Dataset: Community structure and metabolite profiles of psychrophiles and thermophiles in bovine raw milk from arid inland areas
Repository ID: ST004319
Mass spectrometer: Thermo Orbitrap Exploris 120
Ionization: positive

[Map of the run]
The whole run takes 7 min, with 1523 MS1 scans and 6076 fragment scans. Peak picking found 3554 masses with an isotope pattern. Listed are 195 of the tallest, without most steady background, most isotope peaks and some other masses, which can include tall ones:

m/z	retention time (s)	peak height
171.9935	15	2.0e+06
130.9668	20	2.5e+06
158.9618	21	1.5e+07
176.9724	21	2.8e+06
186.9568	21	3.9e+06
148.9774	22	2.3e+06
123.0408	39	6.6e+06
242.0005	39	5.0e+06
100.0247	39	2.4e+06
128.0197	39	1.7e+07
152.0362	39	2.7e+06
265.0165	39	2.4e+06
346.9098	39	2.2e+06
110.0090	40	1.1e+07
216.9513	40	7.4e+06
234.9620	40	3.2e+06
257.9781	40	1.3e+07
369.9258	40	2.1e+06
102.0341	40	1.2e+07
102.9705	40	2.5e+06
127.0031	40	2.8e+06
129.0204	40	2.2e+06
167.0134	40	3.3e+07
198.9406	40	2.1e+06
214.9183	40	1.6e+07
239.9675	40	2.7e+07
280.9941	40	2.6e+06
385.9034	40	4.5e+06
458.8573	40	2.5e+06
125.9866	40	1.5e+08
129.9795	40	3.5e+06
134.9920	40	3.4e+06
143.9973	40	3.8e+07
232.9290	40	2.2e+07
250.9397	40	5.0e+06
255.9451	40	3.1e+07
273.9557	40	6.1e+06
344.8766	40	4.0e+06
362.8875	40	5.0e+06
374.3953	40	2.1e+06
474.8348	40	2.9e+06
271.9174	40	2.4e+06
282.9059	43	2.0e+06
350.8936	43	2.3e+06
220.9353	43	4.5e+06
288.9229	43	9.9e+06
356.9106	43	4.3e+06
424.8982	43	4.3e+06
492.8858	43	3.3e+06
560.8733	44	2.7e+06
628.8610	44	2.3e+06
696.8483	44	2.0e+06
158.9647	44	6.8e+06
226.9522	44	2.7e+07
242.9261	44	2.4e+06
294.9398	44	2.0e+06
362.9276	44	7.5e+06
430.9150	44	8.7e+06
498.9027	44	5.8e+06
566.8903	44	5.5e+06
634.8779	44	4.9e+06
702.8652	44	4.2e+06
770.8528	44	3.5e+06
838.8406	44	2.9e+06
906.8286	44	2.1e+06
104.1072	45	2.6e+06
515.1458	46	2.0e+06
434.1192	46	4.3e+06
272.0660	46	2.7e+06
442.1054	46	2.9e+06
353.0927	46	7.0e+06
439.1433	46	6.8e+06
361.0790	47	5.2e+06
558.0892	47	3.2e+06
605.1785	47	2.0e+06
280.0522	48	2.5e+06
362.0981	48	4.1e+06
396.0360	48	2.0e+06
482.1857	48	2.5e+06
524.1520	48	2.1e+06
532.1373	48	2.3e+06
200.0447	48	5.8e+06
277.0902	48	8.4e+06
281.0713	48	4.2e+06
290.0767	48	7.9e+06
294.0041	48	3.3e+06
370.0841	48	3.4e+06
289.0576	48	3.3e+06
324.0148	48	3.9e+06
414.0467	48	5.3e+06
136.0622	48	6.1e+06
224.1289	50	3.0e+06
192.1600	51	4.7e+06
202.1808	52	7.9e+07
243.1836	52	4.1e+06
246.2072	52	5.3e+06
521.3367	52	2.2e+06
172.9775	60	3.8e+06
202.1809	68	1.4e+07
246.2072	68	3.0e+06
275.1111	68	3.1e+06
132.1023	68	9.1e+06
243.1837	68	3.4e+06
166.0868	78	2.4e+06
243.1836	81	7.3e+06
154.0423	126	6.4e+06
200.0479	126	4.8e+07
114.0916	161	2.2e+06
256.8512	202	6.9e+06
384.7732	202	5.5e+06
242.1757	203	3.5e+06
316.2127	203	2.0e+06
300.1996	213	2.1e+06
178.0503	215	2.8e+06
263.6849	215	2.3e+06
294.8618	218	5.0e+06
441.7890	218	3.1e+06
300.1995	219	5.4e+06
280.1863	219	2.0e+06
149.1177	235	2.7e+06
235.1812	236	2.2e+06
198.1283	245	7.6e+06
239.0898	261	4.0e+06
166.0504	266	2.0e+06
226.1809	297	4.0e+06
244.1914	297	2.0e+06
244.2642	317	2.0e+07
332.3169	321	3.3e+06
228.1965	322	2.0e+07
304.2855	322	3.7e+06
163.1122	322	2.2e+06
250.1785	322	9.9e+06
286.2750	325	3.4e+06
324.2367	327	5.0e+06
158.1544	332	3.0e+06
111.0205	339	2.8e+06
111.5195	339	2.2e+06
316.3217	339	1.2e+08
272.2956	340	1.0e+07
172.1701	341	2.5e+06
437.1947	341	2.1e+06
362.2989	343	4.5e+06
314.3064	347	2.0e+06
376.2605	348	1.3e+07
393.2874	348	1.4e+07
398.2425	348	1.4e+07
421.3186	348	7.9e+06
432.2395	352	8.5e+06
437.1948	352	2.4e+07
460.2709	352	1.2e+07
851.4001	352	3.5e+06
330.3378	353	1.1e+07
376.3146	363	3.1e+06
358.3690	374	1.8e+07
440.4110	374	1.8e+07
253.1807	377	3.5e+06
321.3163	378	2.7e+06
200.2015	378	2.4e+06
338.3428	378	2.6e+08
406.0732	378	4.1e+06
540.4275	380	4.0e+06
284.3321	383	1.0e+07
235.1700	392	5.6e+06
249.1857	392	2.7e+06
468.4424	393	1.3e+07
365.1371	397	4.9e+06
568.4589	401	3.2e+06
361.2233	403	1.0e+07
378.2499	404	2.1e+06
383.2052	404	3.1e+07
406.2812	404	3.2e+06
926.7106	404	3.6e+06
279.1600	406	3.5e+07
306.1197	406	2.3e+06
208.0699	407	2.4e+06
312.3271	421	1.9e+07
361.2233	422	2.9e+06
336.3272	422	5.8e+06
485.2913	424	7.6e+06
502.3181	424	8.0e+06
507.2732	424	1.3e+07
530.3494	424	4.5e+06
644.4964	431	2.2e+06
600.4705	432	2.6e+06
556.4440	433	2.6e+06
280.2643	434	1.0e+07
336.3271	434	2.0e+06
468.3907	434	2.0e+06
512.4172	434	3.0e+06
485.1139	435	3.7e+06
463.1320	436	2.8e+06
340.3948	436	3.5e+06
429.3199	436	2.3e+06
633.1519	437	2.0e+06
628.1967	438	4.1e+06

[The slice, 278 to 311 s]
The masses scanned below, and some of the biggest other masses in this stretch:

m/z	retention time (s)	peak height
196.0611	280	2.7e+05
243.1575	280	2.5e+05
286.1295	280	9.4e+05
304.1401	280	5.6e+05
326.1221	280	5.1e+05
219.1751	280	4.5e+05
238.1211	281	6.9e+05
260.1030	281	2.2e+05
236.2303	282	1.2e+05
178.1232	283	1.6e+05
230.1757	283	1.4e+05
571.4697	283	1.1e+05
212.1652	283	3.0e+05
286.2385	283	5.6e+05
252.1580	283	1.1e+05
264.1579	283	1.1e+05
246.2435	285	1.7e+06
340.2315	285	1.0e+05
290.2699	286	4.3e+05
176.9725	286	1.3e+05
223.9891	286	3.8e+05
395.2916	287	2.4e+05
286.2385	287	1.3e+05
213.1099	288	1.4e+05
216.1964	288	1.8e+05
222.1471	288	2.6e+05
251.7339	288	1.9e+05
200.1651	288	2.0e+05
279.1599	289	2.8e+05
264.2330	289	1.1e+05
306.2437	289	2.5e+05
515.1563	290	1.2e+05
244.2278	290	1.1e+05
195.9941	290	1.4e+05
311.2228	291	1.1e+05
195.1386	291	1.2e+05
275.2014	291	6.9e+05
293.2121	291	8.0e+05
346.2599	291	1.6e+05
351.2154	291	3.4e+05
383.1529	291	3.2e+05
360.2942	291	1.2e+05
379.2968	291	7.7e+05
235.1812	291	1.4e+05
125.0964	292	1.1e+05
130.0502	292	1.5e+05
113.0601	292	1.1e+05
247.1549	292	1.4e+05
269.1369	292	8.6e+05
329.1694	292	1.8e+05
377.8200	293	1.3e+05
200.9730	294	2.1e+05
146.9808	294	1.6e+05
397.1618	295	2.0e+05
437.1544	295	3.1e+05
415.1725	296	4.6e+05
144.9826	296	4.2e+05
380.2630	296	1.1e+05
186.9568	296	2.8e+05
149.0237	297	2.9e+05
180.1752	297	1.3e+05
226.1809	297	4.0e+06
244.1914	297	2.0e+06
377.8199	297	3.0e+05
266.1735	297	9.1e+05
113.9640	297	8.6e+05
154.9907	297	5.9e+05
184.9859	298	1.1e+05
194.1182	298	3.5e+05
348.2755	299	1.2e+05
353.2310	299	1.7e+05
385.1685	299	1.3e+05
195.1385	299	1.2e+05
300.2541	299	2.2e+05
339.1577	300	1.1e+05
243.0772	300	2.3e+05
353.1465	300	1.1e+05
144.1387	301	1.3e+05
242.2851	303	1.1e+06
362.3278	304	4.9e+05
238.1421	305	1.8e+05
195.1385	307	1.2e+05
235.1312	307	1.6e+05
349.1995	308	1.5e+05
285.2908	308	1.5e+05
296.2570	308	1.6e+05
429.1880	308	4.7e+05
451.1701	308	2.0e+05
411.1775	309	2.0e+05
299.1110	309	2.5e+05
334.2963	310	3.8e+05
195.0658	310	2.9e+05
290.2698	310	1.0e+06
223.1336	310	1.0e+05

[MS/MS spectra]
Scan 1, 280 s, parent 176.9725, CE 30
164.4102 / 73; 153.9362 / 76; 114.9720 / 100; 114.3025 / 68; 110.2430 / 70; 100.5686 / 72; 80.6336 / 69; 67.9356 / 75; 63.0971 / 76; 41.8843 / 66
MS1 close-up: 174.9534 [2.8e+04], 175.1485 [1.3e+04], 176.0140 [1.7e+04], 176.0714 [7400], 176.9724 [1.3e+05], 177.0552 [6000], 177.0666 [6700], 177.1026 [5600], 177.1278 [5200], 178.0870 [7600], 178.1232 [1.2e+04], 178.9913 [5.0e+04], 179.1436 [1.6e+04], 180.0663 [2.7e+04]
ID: Reads as inorganic or metal-containing ion. This scan alone may not settle the call. Estimated probability 0.78.

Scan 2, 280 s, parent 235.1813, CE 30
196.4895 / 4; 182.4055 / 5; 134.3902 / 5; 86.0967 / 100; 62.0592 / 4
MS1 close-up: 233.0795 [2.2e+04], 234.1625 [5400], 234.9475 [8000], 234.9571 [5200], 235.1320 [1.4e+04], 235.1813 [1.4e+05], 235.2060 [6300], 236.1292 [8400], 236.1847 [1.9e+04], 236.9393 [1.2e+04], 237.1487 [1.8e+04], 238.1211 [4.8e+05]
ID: C14H23N2O+; most likely C14H22N2O as [M+H]+. No structure assigned. This scan alone may not settle the call. Estimated probability 0.82.
Annotated peaks:
- 86.0967: C5H12N+ loss of C9H11NO
- 62.0592: C2H8NO+ loss of C12H15N

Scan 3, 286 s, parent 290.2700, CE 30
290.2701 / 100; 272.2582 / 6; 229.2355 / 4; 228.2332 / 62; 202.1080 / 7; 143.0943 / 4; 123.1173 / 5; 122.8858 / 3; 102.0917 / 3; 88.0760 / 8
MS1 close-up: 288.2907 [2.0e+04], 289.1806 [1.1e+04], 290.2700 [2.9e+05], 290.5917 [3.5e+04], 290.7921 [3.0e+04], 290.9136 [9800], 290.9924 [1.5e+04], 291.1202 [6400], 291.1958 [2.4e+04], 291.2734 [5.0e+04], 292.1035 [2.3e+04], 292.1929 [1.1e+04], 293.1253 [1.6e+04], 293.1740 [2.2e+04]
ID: C16H36NO3+; most likely C16H35NO3 as [M+H]+. No structure assigned. Estimated probability 0.79.
Ranked candidates for C16H35NO3 [M+H]+:
- N,N-bis(2-hydroxyethyl)dodecan-1-amine oxide, CCCCCCCCCCCC[N+]([O-])(CCO)CCO: 23%
- 2-[decyl-[2-(2-hydroxyethoxy)ethyl]amino]ethanol, CCCCCCCCCCN(CCO)CCOCCO: 21%
- 1-[bis(2-hydroxyethyl)amino]dodecan-2-ol, CCCCCCCCCCC(O)CN(CCO)CCO: 5%
- none of these: 51%
Annotated peaks:
- 290.2701: C16H36NO3+ (precursor)
- 228.2332: C14H30NO+ loss of C2H6O2
- 123.1173: C9H15+
- 102.0917: C5H12NO+ loss of C11H24O2
- 88.0760: C4H10NO+

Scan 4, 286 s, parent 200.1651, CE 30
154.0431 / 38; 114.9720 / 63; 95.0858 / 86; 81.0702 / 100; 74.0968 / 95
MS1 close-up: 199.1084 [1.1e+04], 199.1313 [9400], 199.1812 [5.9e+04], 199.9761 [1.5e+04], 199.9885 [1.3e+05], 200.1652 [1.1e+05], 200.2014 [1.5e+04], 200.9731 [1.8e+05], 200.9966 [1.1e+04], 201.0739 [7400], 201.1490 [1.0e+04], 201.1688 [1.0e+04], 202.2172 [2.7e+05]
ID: Composition C11H22NO2+; not identified further. Estimated probability 0.99.
Ranked candidates for C11H18O2 [M+NH4]+:
- Linalyl formate, C=CC(C)(CCC=C(C)C)OC=O: 16%
- none of these: 84%
Annotated peaks:
- 95.0858: C7H11+ loss of C4H11NO2
- 81.0702: C6H9+ loss of C5H13NO2
- 74.0968: C4H12N+ loss of C7H10O2

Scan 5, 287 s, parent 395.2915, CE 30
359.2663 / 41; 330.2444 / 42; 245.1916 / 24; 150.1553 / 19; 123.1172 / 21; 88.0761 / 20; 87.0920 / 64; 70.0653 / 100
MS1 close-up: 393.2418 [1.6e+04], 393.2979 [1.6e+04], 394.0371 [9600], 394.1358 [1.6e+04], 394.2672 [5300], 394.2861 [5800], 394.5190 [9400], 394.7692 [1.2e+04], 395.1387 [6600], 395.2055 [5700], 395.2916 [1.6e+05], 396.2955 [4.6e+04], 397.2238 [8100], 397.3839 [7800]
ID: Composition C22H39N2O4+; not identified further. Estimated probability 0.98.
Annotated peaks:
- 330.2444: C21H32NO2+
- 245.1916: C17H25O+ loss of C5H14N2O3
- 123.1172: C9H15+
- 88.0761: C4H10NO+
- 87.0920: C4H11N2+
- 70.0653: C4H8N+

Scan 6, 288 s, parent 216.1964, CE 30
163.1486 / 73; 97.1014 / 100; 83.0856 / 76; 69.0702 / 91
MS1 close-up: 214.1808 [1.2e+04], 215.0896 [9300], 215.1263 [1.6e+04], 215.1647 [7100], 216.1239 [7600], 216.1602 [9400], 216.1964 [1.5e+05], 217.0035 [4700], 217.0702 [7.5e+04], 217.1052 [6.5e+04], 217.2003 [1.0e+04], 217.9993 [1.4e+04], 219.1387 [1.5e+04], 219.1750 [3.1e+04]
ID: Composition C12H26NO2+; not identified further. Estimated probability 1.00.
Annotated peaks:
- 163.1486: C12H19+ loss of 2 H2O + NH3
- 97.1014: C7H13+ loss of C5H13NO2
- 83.0856: C6H11+ loss of C6H15NO2
- 69.0702: C5H9+ loss of C7H17NO2

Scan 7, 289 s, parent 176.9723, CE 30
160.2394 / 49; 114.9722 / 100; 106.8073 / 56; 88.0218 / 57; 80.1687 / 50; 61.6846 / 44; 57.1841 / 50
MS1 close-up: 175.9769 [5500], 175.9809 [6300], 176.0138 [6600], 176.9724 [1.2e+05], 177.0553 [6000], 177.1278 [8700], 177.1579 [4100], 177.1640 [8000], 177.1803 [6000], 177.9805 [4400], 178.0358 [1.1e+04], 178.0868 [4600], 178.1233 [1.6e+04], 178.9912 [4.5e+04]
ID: Reads as inorganic or metal-containing ion. This scan alone may not settle the call. Estimated probability 0.78.

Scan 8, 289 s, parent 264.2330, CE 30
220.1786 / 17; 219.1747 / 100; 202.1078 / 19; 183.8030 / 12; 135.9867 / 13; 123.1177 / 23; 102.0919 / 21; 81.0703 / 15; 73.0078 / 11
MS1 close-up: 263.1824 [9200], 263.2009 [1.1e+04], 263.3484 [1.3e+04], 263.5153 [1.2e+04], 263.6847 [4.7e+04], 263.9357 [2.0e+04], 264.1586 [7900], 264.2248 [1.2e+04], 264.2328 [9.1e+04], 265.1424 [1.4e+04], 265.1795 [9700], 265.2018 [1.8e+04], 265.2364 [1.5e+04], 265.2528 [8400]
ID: Best ion formula, uncertain: C17H30NO+. Estimated probability 0.79. The spectrum may be mixed.
Ranked candidates for C17H29NO [M+H]+:
- CN(C)Cc1cc(C(C)(C)C)c(O)c(C(C)(C)C)c1: 27%
- 2,6-ditert-butyl-4-(ethylaminomethyl)phenol, CCNCc1cc(C(C)(C)C)c(O)c(C(C)(C)C)c1: 3%
- none of these: 70%
Annotated peaks:
- 219.1747: C15H23O+ loss of C2H7N
- 123.1177: C9H15+ loss of C8H15NO
- 102.0919: C5H12NO+ loss of C12H18
- 81.0703: C6H9+ loss of C11H21NO

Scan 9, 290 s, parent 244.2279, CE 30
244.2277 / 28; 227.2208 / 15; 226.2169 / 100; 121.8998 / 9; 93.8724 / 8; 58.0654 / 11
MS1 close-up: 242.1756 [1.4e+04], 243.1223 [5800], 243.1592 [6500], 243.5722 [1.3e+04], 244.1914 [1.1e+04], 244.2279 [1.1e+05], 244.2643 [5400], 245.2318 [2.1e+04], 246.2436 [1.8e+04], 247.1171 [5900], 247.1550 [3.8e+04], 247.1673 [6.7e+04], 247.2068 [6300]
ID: C14H30NO2+; most likely C14H29NO2 as [M+H]+. No structure assigned. Estimated probability 0.72.
Ranked candidates for C14H29NO2 [M+H]+:
- N-(10-hydroxy-10-methylundecyl)acetamide, CC(=O)NCCCCCCCCCC(C)(C)O: 29%
- 3-dehydrotetradecasphinganine, CCCCCCCCCCCC(=O)C(N)CO: 6%
- N-[(11R)-11-hydroxydodecyl]acetamide, CC(=O)NCCCCCCCCCCC(C)O: 4%
- none of these: 61%
Annotated peaks:
- 244.2277: C14H30NO2+ (precursor)
- 226.2169: C14H28NO+ loss of H2O
- 58.0654: C3H8N+ loss of C11H22O2

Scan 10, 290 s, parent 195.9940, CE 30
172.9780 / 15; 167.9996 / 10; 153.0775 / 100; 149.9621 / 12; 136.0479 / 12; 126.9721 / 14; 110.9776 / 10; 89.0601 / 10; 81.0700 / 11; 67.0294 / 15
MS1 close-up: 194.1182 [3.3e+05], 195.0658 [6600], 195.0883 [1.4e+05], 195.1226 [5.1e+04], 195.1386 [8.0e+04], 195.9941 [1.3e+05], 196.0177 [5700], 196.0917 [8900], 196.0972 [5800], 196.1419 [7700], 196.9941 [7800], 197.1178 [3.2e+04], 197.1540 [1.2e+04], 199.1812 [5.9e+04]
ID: Mass differences fit CO to 167.9996.

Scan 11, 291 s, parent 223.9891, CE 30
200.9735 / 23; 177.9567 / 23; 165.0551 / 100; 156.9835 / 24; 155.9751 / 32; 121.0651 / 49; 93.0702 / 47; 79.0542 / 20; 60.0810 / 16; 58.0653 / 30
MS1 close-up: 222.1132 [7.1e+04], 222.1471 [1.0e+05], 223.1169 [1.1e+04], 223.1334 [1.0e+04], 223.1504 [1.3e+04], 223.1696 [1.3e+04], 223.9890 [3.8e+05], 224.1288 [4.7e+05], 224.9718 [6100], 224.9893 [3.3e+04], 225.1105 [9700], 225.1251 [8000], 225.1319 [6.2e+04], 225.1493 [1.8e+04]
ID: Unknown. The spectrum may be mixed.

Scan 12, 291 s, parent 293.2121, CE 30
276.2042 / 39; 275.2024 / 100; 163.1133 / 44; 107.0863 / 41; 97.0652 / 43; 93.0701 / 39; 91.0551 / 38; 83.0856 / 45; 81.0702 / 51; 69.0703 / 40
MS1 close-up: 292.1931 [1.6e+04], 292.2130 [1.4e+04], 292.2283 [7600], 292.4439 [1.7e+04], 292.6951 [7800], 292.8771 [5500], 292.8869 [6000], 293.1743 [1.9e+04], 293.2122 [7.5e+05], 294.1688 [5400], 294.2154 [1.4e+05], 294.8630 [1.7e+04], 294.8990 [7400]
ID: Composition C18H29O3+; not identified further. Estimated probability 1.00.
Ranked candidates for C18H28O3 [M+H]+:
- FA 18:4+1O, CCC=CCC1C(=O)C=CC1CCCCCCCC(=O)O: 17%
- 12,13(S)-EOTrE, CCC=CCC1OC1=CC=CCCCCCCCC(=O)O: 4%
- 10-OPDA, CCC=CCC1C=CC(=O)C1CCCCCCCC(=O)O: 4%
- none of these: 75%
Annotated peaks:
- 107.0863: C8H11+ loss of C10H18O3
- 97.0652: C6H9O+ loss of C12H20O2
- 93.0701: C7H9+
- 91.0551: C7H7+
- 83.0856: C6H11+
- 81.0702: C6H9+
- 69.0703: C5H9+

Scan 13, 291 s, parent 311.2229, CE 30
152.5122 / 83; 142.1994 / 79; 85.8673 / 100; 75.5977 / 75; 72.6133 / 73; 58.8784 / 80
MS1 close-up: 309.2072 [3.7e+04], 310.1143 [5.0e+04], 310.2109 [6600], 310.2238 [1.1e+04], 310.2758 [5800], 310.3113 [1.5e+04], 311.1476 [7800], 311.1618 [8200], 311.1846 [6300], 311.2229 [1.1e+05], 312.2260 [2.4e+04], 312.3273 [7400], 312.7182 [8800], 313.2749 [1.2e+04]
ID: Composition C18H31O4+; not identified further. This ion alone may not settle the call. Some main peaks are unassigned, so the spectrum may be mixed.

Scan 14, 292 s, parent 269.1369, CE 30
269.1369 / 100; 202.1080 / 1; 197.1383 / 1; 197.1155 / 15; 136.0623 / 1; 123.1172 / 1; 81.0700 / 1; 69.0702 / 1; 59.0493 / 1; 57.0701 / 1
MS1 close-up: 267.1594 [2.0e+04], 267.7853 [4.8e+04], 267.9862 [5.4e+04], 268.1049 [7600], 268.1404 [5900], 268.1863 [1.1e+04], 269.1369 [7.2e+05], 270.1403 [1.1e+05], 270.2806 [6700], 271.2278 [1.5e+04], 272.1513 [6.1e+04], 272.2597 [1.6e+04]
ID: Best ion formula, uncertain: C12H22NaO5+. Estimated probability 0.61.
Annotated peaks:
- 269.1369: C12H22NaO5+ (precursor)
- 197.1155: C9H18NaO3+ loss of C3H4O2
- 123.1172: C9H15+ loss of C3H7NaO5
- 81.0700: C6H9+ loss of C6H13NaO5
- 69.0702: C5H9+
- 59.0493: C3H7O+
- 57.0701: C4H9+

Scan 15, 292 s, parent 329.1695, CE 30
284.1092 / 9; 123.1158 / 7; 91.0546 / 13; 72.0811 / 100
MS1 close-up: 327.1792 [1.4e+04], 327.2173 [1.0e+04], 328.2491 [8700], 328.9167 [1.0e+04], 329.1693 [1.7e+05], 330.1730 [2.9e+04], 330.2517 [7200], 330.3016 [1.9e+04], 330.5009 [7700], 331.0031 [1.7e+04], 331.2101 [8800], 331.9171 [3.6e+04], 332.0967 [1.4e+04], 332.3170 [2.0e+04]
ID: C19H25N2OS+; most likely C19H24N2OS as [M+H]+. No structure assigned. Estimated probability 0.86.
Annotated peaks:
- 91.0546: C7H7+
- 72.0811: C4H10N+

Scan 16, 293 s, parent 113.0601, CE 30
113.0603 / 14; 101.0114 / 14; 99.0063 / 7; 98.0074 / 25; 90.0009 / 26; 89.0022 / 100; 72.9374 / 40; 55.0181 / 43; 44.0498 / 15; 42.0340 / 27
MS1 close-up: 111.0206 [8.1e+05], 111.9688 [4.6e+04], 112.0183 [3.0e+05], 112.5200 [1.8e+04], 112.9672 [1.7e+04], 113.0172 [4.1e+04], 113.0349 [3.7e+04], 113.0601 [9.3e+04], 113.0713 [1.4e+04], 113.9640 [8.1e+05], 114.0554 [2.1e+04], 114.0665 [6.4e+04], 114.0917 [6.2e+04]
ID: Best ion formula, uncertain: C6H9O2+. This spectrum alone may not be enough to confirm it. Some main peaks are unassigned, so the spectrum may be mixed. The spectrum may be mixed.

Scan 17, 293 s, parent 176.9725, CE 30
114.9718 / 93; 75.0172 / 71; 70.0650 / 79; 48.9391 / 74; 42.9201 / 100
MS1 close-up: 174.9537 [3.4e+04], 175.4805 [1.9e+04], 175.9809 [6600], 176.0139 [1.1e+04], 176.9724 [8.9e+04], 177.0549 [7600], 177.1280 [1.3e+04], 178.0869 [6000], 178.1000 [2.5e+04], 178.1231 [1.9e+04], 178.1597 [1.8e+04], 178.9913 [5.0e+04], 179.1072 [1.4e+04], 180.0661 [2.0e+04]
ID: Reads as inorganic or metal-containing ion. Estimated probability 0.65.

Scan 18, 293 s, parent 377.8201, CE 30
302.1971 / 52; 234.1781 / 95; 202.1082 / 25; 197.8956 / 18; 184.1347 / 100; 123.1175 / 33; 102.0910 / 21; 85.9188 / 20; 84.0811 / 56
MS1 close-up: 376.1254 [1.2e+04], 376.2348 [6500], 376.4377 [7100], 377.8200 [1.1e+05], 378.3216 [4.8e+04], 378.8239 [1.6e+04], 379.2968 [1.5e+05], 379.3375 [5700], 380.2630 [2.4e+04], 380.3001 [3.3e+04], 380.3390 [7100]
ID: Small ions: 123.1175 C9H15+, 84.0811 C5H10N+.

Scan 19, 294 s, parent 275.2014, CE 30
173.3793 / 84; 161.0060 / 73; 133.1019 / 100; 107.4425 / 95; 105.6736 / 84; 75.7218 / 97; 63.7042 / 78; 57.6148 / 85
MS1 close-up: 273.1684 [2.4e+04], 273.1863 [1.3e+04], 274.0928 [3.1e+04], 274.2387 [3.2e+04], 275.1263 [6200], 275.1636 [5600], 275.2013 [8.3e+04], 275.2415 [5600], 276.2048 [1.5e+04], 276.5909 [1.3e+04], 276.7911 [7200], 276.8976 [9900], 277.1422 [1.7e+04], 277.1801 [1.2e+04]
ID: Composition C18H27O2+; not identified further. This scan alone may not settle the call. Some main peaks are unassigned, so the spectrum may be mixed.

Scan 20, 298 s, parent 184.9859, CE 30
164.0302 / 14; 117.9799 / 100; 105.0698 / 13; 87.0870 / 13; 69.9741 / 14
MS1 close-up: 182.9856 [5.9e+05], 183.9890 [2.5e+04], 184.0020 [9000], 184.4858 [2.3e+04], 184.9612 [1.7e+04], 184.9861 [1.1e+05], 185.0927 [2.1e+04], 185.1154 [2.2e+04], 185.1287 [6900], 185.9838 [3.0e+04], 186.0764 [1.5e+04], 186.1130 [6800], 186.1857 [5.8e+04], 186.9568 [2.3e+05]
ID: Reads as inorganic or metal-containing ion. This scan alone may not settle the call. Estimated probability 0.78.

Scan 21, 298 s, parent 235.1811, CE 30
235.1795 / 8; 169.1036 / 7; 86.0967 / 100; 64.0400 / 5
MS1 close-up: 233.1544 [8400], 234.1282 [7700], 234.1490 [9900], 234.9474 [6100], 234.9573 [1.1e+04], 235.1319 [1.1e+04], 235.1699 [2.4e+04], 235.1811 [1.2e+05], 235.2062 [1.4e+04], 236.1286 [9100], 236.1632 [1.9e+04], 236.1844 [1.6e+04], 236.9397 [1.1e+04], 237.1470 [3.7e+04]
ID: C14H23N2O+; most likely C14H22N2O as [M+H]+. No structure assigned. Estimated probability 0.86.
Annotated peaks:
- 235.1795: C14H23N2O+ (precursor)
- 86.0967: C5H12N+ loss of C9H11NO

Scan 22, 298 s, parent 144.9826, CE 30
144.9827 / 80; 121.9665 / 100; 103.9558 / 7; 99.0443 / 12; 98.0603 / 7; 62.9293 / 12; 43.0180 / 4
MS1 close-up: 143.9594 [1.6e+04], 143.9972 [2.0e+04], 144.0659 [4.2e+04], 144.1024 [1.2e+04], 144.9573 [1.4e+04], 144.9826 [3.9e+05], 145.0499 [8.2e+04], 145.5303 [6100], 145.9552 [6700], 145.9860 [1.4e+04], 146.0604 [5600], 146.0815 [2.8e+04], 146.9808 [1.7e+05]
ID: Reads as inorganic or metal-containing ion. Estimated probability 0.80.

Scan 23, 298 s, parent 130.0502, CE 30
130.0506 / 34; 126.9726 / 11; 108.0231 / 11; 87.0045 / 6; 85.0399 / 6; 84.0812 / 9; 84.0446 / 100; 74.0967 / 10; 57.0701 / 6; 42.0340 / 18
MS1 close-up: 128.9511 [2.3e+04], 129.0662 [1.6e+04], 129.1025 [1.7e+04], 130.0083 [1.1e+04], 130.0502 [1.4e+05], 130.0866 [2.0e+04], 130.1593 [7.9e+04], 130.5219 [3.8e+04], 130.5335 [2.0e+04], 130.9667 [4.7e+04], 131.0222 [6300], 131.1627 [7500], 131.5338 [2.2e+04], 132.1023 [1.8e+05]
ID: [M+H]+ of C5H7NO3, probably Pyroglutamic acid, O=C1CCC(C(=O)O)N1. Estimated probability 0.73. Likely class: Carboxylic acids and derivatives. The spectrum may be mixed.
Ranked candidates for C5H7NO3 [M+H]+:
- Pyroglutamic acid, O=C1CCC(C(=O)O)N1: 73%
- none of these: 27%
Annotated peaks:
- 130.0506: C5H8NO3+ (precursor)
- 84.0446: C4H6NO+ loss of CH2O2
- 42.0340: C2H4N+ loss of C3H4O3

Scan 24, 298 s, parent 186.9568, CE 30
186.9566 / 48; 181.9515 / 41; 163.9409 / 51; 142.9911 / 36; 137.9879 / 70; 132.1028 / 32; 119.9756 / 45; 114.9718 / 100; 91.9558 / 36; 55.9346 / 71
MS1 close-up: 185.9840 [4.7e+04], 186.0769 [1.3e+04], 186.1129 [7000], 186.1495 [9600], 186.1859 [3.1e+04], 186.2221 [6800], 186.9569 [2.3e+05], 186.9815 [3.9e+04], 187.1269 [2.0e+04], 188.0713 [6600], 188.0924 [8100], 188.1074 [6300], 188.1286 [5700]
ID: Reads as inorganic or metal-containing ion. Estimated probability 0.80.

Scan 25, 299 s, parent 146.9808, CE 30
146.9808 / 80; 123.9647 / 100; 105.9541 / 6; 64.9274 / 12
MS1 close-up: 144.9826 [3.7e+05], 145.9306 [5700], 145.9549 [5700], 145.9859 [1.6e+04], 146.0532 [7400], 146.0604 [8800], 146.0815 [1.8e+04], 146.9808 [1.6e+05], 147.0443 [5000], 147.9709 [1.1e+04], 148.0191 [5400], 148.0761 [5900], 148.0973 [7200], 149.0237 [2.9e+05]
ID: Reads as inorganic or metal-containing ion. Estimated probability 0.80.

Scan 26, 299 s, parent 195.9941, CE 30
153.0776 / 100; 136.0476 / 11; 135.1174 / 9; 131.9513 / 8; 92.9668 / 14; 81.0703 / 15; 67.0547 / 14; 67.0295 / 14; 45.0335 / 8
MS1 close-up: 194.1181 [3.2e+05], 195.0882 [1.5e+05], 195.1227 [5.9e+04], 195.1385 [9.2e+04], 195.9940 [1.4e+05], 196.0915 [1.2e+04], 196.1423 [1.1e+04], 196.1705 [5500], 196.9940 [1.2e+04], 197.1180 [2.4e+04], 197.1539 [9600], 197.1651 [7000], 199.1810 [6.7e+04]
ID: No annotation.

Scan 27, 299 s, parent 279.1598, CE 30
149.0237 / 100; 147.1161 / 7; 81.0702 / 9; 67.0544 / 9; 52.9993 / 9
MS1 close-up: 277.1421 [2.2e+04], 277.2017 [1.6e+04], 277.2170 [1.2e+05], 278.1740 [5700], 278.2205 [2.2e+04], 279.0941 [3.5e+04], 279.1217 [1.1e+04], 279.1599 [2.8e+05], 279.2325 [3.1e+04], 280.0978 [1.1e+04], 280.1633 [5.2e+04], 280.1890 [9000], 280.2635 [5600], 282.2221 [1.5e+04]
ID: C16H23O4+; most likely C16H22O4 as [M+H]+. No structure assigned. Estimated probability 0.85. Likely class: Benzene and substituted derivatives.
Annotated peaks:
- 149.0237: C8H5O3+ loss of C8H18O
- 81.0702: C6H9+ loss of C10H14O4
- 67.0544: C5H7+

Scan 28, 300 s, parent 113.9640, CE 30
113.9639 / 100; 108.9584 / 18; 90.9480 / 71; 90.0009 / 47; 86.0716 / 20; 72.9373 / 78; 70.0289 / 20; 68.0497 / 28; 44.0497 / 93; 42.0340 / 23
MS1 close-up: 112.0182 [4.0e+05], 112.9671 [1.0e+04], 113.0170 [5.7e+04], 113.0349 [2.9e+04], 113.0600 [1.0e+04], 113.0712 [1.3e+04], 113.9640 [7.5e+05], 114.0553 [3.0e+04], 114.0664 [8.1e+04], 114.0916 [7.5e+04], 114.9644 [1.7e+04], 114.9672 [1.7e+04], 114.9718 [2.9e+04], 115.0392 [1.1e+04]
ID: Likely iron adduct ion: FeC2H4NO+. Estimated probability 0.97.

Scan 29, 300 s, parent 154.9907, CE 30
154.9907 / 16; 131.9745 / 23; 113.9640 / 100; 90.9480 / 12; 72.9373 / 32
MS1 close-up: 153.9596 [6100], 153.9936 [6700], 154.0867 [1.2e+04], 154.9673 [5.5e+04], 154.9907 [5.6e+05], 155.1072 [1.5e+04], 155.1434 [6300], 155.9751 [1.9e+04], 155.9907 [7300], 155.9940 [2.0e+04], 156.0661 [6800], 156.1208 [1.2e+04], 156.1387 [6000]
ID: Reads as inorganic or metal-containing ion. Estimated probability 0.80.

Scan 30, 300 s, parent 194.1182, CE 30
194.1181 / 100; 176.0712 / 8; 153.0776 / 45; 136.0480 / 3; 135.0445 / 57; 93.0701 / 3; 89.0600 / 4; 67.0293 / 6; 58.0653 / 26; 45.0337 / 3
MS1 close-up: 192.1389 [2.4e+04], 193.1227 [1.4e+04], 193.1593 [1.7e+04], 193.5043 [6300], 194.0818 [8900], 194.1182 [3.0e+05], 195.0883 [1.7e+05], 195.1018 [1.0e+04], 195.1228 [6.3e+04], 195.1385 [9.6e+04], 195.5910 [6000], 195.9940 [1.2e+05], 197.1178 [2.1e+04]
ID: C11H16NO2+; most likely C11H15NO2 as [M+H]+. No structure assigned. Estimated probability 0.84.
Annotated peaks:
- 194.1181: C11H16NO2+ (precursor)
- 135.0445: C8H7O2+ loss of C3H9N
- 93.0701: C7H9+ loss of C4H7NO2
- 58.0653: C3H8N+ loss of C8H8O2
- 45.0337: C2H5O+ loss of C9H11NO

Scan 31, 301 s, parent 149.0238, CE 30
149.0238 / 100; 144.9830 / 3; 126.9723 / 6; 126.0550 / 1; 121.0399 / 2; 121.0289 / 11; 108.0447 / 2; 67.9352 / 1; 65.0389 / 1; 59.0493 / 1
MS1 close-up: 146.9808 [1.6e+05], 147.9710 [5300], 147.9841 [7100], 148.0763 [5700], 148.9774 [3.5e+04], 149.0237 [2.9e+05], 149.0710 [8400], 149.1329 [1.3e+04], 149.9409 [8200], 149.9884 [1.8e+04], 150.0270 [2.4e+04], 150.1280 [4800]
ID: Composition C8H5O3+; not identified further.

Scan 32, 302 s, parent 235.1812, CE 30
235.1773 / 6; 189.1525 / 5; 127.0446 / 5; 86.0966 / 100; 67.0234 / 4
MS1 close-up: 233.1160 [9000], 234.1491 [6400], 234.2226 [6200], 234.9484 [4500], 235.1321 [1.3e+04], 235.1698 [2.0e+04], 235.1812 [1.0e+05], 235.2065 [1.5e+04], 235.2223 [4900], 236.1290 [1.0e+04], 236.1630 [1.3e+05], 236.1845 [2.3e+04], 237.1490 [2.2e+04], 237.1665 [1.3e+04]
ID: C14H23N2O+; most likely C14H22N2O as [M+H]+. No structure assigned. Estimated probability 0.89.
Annotated peaks:
- 86.0966: C5H12N+ loss of C9H11NO

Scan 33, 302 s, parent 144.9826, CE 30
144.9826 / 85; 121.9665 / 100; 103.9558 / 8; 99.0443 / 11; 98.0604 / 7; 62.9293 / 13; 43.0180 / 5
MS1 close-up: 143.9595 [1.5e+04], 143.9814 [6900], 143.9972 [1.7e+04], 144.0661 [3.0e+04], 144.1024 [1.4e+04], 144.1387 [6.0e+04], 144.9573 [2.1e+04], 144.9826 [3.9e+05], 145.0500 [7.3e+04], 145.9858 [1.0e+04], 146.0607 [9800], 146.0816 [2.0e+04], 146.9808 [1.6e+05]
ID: Reads as inorganic or metal-containing ion. This scan alone may not settle the call. Estimated probability 0.78.

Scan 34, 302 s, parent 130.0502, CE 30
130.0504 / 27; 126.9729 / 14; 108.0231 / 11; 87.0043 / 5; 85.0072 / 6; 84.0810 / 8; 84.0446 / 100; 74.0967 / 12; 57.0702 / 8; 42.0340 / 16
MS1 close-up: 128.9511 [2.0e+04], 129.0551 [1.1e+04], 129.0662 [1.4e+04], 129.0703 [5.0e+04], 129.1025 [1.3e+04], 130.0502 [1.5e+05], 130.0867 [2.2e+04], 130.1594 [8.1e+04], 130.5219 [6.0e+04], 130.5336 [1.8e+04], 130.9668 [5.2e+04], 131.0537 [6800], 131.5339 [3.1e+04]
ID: [M+H]+ of C5H7NO3, probably Pyroglutamic acid, O=C1CCC(C(=O)O)N1. Estimated probability 0.73. Likely class: Carboxylic acids and derivatives. The spectrum may be mixed.
Ranked candidates for C5H7NO3 [M+H]+:
- Pyroglutamic acid, O=C1CCC(C(=O)O)N1: 73%
- none of these: 27%
Annotated peaks:
- 130.0504: C5H8NO3+ (precursor)
- 84.0446: C4H6NO+ loss of CH2O2
- 42.0340: C2H4N+ loss of C3H4O3

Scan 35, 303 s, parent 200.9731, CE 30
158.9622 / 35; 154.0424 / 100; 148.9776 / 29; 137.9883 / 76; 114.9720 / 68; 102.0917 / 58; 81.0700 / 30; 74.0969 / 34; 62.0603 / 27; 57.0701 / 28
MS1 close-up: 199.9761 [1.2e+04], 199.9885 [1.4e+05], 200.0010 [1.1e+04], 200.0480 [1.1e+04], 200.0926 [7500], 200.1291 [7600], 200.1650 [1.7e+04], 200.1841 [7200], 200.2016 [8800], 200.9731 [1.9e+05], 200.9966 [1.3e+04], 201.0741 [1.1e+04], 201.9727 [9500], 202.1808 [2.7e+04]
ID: Mass differences fit C2H2O to 158.9622, C3H2O3 to 114.9720.

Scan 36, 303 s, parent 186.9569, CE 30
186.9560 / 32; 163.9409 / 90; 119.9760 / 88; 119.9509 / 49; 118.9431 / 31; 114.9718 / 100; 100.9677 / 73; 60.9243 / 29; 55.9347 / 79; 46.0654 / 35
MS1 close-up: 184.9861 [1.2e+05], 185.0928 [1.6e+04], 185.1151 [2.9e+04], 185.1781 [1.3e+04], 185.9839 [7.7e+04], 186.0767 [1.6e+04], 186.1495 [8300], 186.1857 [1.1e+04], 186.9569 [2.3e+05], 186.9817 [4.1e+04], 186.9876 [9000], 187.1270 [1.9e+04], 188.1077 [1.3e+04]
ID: Reads as inorganic or metal-containing ion. Estimated probability 0.80.

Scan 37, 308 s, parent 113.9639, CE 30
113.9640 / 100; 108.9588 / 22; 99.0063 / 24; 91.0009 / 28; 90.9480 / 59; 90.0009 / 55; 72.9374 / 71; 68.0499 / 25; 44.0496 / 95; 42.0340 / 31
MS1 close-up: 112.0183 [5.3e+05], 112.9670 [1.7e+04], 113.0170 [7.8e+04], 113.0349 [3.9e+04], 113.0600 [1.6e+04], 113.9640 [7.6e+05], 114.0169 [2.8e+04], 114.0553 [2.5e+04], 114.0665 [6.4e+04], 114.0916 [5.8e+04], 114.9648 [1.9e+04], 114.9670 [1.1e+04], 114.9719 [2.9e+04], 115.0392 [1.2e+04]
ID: Likely iron adduct ion: FeC2H4NO+. Estimated probability 0.97.

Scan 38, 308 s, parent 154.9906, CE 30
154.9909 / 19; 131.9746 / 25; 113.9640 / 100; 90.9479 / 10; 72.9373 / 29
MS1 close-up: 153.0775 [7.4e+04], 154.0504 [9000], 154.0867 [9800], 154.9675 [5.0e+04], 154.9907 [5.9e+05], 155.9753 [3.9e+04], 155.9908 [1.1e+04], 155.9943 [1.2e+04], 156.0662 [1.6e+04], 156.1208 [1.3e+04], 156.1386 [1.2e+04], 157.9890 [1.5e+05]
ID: Reads as inorganic or metal-containing ion. Estimated probability 0.80.

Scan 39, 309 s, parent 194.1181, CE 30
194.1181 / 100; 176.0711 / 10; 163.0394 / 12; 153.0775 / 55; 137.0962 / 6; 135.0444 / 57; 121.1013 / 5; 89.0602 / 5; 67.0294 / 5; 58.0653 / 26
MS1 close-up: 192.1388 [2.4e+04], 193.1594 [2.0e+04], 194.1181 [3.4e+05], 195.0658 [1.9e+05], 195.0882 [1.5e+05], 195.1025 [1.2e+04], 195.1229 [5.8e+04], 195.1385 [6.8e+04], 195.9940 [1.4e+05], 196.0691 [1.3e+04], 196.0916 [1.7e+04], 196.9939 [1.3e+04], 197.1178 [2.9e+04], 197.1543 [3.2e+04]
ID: C11H16NO2+; most likely C11H15NO2 as [M+H]+. No structure assigned. Estimated probability 0.77.
Ranked candidates for C11H15NO2 [M+H]+:
- 1,3-Benzodioxolylbutanamine, CCC(N)Cc1ccc2c(c1)OCO2: 14%
- CNC(C)Cc1cccc(C(=O)O)c1 (in silico): 3%
- CC(N)CCc1ccc2cc1OCO2: 3%
- none of these: 80%
Annotated peaks:
- 194.1181: C11H16NO2+ (precursor)
- 137.0962: C9H13O+ loss of C2H3NO
- 135.0444: C8H7O2+ loss of C3H9N
- 121.1013: C9H13+ loss of C2H3NO2
- 58.0653: C3H8N+ loss of C8H8O2

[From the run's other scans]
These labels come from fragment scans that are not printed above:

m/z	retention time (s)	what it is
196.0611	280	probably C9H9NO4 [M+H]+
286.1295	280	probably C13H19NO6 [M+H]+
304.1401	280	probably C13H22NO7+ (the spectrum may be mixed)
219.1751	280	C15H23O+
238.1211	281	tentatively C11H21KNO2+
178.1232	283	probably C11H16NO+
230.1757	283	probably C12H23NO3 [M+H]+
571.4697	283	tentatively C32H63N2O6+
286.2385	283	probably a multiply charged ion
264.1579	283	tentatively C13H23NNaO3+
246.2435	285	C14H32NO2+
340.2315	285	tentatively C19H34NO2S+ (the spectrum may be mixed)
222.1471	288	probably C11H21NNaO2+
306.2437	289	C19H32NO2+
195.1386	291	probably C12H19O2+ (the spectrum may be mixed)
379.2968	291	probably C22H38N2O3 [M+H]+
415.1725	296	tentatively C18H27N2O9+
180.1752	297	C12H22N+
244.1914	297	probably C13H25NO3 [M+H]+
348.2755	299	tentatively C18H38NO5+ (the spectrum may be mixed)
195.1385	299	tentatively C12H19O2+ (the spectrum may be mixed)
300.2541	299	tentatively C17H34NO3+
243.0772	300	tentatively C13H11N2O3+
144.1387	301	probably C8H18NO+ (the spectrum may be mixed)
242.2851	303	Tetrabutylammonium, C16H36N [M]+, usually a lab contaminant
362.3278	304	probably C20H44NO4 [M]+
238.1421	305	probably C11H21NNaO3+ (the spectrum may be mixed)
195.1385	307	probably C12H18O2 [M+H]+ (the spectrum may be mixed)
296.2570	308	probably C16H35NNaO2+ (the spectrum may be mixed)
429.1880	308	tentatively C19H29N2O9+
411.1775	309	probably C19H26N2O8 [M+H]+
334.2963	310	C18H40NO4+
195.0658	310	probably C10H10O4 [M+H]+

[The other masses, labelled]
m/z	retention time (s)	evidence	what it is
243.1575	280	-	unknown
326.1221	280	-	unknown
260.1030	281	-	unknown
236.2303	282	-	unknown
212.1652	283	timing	probably [M+H-H2O]+ of the molecule that gives 230.1757 (C12H23NO3)
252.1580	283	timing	probably [M+Na]+ of the molecule that gives 230.1757 (C12H23NO3)
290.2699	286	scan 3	probably C16H35NO3 [M+H]+
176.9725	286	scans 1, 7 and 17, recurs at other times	probably an inorganic or metal-containing ion (perhaps background, or a peak's tail)
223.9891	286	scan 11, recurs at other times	unknown (perhaps background, or a peak's tail)
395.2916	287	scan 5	C22H39N2O4+
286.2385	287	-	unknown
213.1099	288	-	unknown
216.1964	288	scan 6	C12H26NO2+
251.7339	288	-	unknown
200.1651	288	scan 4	C11H22NO2+
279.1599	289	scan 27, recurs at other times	probably C16H22O4 [M+H]+ (perhaps background, or a peak's tail)
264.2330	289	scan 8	tentatively C17H30NO+ (the spectrum may be mixed)
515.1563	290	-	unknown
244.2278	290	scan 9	probably C14H29NO2 [M+H]+
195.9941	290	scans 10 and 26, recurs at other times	unknown (perhaps background, or a peak's tail)
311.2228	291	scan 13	probably C18H31O4+ (the spectrum may be mixed)
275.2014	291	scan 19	probably C18H27O2+ (the spectrum may be mixed)
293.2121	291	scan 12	C18H29O3+
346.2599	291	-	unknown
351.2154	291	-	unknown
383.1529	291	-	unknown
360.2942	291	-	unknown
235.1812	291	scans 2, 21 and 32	probably C14H22N2O [M+H]+
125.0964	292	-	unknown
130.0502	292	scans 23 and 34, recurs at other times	likely Pyroglutamic acid, C5H7NO3 [M+H]+ (the spectrum may be mixed) (perhaps background, or a peak's tail)
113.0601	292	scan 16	tentatively C6H9O2+ (the spectrum may be mixed)
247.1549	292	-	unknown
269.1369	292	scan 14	tentatively C12H22NaO5+
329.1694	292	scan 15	probably C19H24N2OS [M+H]+
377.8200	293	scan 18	unknown
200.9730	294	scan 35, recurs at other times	unknown (perhaps background, or a peak's tail)
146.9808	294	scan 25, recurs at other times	probably an inorganic or metal-containing ion (perhaps background, or a peak's tail)
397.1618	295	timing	probably [M+H-H2O]+ of the molecule that gives 415.1725 (tentatively C18H26N2O9)
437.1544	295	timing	probably [M+Na]+ of the molecule that gives 415.1725 (tentatively C18H26N2O9)
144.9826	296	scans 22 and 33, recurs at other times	probably an inorganic or metal-containing ion (perhaps background, or a peak's tail)
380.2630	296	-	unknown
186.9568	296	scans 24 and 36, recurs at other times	probably an inorganic or metal-containing ion (perhaps background, or a peak's tail)
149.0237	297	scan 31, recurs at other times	probably C8H5O3+ (perhaps background, or a peak's tail)
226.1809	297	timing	probably [M+H-H2O]+ of the molecule that gives 244.1914 (C13H25NO3)
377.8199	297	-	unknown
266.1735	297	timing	probably [M+Na]+ of the molecule that gives 244.1914 (C13H25NO3)
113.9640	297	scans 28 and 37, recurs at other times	probably an iron adduct ion (perhaps background, or a peak's tail)
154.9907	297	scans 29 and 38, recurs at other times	probably an inorganic or metal-containing ion (perhaps background, or a peak's tail)
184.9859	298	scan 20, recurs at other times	probably an inorganic or metal-containing ion (perhaps background, or a peak's tail)
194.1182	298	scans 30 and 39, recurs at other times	probably C11H15NO2 [M+H]+ (perhaps background, or a peak's tail)
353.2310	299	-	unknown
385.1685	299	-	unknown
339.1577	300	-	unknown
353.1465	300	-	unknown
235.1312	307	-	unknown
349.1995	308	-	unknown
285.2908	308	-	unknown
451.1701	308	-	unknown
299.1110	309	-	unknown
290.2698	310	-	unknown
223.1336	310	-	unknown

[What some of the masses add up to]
- At 283 s, 3 masses probably come from one molecule, C12H23NO3: 230.1757 [M+H]+, 252.1580 [M+Na]+ and 212.1652 [M+H-H2O]+.
- At 296 s, 3 masses probably come from one molecule, C18H26N2O9: 415.1725 [M+H]+, 437.1544 [M+Na]+ and 397.1618 [M+H-H2O]+.
- At 297 s, 3 masses probably come from one molecule, C13H25NO3: 244.1914 [M+H]+, 266.1735 [M+Na]+ and 226.1809 [M+H-H2O]+.